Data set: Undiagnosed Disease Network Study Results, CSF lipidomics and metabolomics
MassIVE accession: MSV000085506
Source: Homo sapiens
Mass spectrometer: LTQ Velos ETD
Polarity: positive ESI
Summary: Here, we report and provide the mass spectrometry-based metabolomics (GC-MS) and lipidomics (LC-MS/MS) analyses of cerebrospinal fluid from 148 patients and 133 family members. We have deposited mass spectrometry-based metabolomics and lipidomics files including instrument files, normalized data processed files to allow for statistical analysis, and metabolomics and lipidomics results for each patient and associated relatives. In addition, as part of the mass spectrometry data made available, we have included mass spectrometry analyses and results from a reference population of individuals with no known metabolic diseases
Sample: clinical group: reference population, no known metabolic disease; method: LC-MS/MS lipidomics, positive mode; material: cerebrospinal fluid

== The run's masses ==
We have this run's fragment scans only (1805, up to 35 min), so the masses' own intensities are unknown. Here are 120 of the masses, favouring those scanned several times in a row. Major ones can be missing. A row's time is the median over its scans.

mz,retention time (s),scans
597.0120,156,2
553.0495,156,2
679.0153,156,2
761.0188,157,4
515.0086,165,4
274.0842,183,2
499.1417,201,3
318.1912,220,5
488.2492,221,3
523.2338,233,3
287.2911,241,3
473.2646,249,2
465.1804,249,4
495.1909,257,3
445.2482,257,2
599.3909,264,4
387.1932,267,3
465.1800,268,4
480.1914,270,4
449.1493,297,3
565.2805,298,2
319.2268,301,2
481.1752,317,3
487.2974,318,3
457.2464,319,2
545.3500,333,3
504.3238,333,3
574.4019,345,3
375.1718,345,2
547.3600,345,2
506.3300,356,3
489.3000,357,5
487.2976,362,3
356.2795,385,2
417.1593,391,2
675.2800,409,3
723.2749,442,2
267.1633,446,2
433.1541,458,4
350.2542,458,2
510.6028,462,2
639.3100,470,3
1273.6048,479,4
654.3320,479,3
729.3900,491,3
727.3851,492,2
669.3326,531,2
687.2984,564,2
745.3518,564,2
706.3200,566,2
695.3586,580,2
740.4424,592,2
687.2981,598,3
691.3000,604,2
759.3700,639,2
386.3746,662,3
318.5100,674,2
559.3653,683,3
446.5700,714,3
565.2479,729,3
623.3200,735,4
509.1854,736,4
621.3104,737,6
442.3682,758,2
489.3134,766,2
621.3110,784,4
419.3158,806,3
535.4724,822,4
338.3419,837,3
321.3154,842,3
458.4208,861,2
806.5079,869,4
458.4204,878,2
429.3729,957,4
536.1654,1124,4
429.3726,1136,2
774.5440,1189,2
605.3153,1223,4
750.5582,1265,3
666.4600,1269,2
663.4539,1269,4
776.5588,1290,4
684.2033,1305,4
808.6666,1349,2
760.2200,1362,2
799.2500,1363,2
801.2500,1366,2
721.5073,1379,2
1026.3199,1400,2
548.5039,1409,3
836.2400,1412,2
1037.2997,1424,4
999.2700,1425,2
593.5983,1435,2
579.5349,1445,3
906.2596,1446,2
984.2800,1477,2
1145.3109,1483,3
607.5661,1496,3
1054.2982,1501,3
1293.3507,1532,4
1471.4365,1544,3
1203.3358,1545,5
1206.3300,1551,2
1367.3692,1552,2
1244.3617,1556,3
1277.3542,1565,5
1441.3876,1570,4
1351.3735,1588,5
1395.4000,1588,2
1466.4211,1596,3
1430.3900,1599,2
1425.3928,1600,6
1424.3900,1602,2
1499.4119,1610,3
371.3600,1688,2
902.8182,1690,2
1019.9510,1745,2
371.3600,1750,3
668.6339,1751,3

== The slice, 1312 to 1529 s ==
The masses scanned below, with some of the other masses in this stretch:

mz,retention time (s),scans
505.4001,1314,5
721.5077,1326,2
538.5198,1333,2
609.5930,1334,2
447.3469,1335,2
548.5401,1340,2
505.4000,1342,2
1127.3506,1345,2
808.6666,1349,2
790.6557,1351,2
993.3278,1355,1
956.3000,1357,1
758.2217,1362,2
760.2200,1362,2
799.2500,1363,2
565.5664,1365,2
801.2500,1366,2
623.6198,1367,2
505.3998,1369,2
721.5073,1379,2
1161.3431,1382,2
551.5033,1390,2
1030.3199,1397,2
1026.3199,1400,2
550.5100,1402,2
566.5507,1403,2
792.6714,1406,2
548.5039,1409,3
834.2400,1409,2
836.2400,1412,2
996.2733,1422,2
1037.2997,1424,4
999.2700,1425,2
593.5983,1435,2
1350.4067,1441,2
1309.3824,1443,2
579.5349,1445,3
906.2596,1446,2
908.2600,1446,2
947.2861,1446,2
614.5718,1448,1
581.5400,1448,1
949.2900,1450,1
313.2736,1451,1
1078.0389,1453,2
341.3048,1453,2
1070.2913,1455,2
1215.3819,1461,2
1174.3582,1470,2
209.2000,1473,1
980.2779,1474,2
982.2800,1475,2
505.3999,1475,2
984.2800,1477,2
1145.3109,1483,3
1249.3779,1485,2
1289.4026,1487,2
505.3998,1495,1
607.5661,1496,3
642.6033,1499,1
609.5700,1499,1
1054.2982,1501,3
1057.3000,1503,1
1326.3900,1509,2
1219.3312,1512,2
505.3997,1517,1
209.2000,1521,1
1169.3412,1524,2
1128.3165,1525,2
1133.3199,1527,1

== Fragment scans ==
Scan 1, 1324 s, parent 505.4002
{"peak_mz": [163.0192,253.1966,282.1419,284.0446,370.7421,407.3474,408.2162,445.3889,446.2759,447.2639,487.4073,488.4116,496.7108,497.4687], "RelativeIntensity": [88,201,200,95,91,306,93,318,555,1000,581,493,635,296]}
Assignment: Best ion formula, uncertain: C30H53N2O4+. A better scan would help confirm this.

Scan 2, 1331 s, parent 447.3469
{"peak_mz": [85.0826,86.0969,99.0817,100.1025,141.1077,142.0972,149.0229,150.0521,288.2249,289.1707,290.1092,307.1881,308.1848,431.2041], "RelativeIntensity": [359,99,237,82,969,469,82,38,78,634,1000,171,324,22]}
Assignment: Best ion formula, uncertain: C28H47O4+. A better scan would help confirm this. Much of the strong signal is not assigned to this ion.

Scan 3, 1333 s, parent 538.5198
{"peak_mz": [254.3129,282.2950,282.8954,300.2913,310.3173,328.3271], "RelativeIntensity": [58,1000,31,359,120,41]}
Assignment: The ion is C34H68NO3+. A better scan would help confirm this. Much of the strong signal is not assigned to this ion.

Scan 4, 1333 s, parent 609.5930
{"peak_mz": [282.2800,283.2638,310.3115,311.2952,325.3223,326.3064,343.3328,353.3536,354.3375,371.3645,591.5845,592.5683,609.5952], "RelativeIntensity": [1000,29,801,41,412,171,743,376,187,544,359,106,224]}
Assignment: C38H77N2O3+; most likely C38H76N2O3 as [M+H]+. No structure assigned. Estimated probability 0.99. Class: Fatty Acyls.

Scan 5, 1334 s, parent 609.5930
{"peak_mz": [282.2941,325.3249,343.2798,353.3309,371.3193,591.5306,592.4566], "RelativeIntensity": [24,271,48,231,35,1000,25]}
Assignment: The ion is C38H77N2O3+. A better scan would help confirm this. Much of the strong signal is not assigned to this ion.

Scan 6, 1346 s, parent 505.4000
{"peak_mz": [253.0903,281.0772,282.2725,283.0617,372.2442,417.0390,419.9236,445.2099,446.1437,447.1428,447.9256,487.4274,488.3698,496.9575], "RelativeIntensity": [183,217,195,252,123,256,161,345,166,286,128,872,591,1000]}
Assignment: Best ion formula, uncertain: C30H53N2O4+. A better scan would help confirm this. Much of the strong signal is not assigned to this ion.

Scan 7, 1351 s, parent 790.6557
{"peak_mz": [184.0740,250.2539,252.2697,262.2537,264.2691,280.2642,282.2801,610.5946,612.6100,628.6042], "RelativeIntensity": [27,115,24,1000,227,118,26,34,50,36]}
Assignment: Tentatively the lipid HexCer 42:3;O2 (C48H89NO8, [M+H-H2O]+). Estimated probability 0.57.

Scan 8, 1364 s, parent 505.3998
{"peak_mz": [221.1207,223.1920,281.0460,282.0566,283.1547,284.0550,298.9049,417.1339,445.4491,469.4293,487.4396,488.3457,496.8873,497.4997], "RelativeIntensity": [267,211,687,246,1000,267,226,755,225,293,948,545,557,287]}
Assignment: Best ion formula, uncertain: C30H53N2O4+. A better scan would help confirm this. Much of the strong signal is not assigned to this ion.

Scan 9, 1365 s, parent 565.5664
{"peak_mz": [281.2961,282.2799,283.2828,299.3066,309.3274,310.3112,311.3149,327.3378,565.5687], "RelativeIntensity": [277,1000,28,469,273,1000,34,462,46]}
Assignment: [M+H]+ of C36H72N2O2; probably N-[2-(hexadecanoylamino)ethyl]octadecanamide, CCCCCCCCCCCCCCCCCC(=O)NCCNC(=O)CCCCCCCCCCCCCCC or a near isomer. Estimated probability 0.73. Class: Fatty Acyls.

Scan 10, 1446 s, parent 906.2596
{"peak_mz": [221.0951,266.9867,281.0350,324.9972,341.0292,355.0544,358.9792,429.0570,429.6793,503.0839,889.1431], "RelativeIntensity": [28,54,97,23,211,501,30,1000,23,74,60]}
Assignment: Reads as siloxane background ion. A better scan would help confirm this. Estimated probability 0.93.

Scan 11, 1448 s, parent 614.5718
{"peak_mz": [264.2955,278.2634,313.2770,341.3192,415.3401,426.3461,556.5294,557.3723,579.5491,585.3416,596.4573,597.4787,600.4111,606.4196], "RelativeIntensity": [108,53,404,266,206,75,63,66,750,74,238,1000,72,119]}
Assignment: Best ion formula, uncertain: C37H76NO5+.

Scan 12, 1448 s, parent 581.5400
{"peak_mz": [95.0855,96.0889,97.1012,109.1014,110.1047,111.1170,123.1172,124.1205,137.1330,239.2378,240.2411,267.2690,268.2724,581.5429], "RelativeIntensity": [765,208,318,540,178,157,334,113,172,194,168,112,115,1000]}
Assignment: Best ion formula, uncertain: C37H71O4+. The selected precursor is its M+2 isotope peak. Estimated probability 0.57.

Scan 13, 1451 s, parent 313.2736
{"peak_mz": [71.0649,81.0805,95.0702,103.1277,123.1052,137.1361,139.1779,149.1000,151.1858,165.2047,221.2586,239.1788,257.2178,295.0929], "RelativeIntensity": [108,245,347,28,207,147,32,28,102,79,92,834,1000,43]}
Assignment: Best ion formula, uncertain: C19H37O3+. A better scan would help confirm this. Much of the strong signal is not assigned to this ion.

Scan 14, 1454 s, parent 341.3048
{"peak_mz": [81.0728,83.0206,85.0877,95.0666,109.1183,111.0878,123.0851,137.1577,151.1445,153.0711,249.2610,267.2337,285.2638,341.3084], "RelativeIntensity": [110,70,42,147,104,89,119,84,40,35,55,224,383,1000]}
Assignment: Best ion formula, uncertain: C21H41O3+. A better scan would help confirm this.

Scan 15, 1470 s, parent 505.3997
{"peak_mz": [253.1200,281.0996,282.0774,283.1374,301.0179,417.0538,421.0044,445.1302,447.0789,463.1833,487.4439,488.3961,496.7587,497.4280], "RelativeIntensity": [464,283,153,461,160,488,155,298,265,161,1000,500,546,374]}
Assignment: Best ion formula, uncertain: C30H53N2O4+. A better scan would help confirm this.

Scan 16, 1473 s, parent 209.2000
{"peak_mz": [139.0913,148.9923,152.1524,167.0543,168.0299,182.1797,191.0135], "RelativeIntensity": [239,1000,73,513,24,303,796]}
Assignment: Best ion formula, uncertain: C13H25N2+. A better scan would help confirm this. Much of the strong signal is not assigned to this ion.

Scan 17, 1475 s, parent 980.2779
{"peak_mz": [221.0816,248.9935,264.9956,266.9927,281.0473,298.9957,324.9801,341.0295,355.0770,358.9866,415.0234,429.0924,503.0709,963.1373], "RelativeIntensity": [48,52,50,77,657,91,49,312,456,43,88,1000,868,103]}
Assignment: Reads as siloxane background ion. A better scan would help confirm this. Estimated probability 0.93.

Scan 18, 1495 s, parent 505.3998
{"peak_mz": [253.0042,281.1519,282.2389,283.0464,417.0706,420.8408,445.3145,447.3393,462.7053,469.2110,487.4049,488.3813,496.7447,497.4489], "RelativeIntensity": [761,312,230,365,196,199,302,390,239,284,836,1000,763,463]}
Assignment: Best ion formula, uncertain: C30H53N2O4+. A better scan would help confirm this.

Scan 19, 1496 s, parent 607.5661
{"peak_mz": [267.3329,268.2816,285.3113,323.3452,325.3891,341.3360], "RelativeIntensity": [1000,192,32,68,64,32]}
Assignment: The ion is C39H75O4+. A better scan would help confirm this.

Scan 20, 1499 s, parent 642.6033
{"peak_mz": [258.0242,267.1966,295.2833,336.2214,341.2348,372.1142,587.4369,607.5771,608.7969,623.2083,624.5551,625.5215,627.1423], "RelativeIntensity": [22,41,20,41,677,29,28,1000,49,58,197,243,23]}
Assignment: Best ion formula, uncertain: C39H80NO5+.

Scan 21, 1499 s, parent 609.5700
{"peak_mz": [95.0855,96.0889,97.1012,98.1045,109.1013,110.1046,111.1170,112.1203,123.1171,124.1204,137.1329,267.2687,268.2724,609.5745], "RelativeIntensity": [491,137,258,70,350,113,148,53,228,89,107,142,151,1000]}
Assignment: Fragments with one fitting formula: 123.1171 C9H15+, 111.1170 C8H15+, 109.1013 C8H13+, 97.1012 C7H13+, 95.0855 C7H11+.

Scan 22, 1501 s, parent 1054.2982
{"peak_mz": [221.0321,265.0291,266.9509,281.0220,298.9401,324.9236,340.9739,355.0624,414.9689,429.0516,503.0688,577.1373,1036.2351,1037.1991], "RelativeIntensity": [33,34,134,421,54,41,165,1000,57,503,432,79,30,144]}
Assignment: Reads as siloxane background ion. A better scan would help confirm this. Estimated probability 0.93.

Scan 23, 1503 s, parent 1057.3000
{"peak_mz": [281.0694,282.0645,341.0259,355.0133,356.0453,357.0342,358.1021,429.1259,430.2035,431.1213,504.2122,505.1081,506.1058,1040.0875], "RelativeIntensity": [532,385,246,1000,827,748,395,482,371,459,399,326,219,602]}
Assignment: Reads as siloxane background ion. A better scan would help confirm this. Estimated probability 0.92.

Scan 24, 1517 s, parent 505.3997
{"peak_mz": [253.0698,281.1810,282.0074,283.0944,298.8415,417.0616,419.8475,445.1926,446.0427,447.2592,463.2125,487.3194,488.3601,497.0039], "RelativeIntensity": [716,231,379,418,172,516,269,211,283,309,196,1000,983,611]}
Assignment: Best ion formula, uncertain: C30H53N2O4+. A better scan would help confirm this.

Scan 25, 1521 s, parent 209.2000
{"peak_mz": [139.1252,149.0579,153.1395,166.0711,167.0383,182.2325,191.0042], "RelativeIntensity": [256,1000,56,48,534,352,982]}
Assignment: Best ion formula, uncertain: C13H25N2+. A better scan would help confirm this. Much of the strong signal is not assigned to this ion.

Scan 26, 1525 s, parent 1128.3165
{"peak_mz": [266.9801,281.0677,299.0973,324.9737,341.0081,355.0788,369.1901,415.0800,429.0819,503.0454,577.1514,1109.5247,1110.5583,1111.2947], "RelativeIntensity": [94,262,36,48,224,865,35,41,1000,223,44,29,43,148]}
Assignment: Reads as siloxane background ion. A better scan would help confirm this. Estimated probability 0.93.

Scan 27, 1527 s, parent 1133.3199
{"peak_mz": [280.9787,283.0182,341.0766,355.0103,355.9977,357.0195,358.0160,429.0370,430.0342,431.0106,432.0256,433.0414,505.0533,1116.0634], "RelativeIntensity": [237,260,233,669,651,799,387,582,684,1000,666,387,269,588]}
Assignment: Reads as siloxane background ion. A better scan would help confirm this. Estimated probability 0.92.

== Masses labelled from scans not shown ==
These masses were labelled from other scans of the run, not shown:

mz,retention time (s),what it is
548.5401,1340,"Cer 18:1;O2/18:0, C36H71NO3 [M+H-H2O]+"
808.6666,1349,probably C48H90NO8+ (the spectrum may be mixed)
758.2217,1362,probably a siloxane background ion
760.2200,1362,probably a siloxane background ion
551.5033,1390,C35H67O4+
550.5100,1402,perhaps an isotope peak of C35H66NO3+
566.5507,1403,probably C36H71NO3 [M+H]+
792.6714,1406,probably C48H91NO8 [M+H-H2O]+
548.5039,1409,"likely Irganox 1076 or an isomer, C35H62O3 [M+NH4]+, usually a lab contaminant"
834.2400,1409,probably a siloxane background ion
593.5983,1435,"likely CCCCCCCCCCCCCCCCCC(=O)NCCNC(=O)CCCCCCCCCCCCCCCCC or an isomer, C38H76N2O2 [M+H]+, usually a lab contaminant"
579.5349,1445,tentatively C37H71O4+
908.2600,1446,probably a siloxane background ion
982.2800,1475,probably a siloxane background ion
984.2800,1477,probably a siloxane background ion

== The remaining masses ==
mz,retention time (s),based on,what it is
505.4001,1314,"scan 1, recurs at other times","tentatively C30H53N2O4+ (perhaps background, or a peak's tail)"
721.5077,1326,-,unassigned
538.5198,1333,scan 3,probably C34H68NO3+ (the spectrum may be mixed)
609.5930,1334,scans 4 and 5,probably C38H76N2O3 [M+H]+
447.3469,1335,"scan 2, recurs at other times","tentatively C28H47O4+ (the spectrum may be mixed) (perhaps background, or a peak's tail)"
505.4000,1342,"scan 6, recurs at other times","tentatively C30H53N2O4+ (the spectrum may be mixed) (perhaps background, or a peak's tail)"
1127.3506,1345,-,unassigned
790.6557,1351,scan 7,"tentatively HexCer 42:3;O2, C48H89NO8 [M+H-H2O]+"
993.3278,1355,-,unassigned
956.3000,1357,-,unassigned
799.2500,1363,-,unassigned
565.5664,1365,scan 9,"likely N-[2-(hexadecanoylamino)ethyl]octadecanamide or an isomer, C36H72N2O2 [M+H]+, usually a lab contaminant"
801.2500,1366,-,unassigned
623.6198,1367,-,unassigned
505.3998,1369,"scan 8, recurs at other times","tentatively C30H53N2O4+ (the spectrum may be mixed) (perhaps background, or a peak's tail)"
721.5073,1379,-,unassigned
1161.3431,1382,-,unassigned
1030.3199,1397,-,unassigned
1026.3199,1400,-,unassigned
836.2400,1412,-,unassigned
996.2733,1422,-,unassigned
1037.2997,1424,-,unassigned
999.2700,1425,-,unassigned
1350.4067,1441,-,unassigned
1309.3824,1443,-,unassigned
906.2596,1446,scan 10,probably a siloxane background ion
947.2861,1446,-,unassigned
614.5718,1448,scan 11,tentatively C37H76NO5+
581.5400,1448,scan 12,perhaps an isotope peak of C37H71O4+
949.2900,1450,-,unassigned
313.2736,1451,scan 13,tentatively C19H37O3+ (the spectrum may be mixed)
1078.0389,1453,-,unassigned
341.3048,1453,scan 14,tentatively C21H41O3+
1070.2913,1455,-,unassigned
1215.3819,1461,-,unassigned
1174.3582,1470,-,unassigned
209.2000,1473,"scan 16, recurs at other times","tentatively C13H25N2+ (the spectrum may be mixed) (perhaps background, or a peak's tail)"
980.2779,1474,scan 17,probably a siloxane background ion
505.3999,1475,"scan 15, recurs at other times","tentatively C30H53N2O4+ (perhaps background, or a peak's tail)"
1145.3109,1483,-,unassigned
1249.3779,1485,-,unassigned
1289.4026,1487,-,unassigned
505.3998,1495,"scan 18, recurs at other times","tentatively C30H53N2O4+ (perhaps background, or a peak's tail)"
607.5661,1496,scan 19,probably C39H75O4+
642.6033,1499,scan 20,tentatively C39H80NO5+
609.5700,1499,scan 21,unassigned
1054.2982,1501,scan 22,probably a siloxane background ion
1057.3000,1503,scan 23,probably a siloxane background ion
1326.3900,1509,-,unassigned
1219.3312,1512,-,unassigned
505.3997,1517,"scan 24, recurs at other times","tentatively C30H53N2O4+ (perhaps background, or a peak's tail)"
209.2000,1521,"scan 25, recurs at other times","tentatively C13H25N2+ (the spectrum may be mixed) (perhaps background, or a peak's tail)"
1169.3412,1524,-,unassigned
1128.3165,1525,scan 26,probably a siloxane background ion
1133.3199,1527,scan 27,probably a siloxane background ion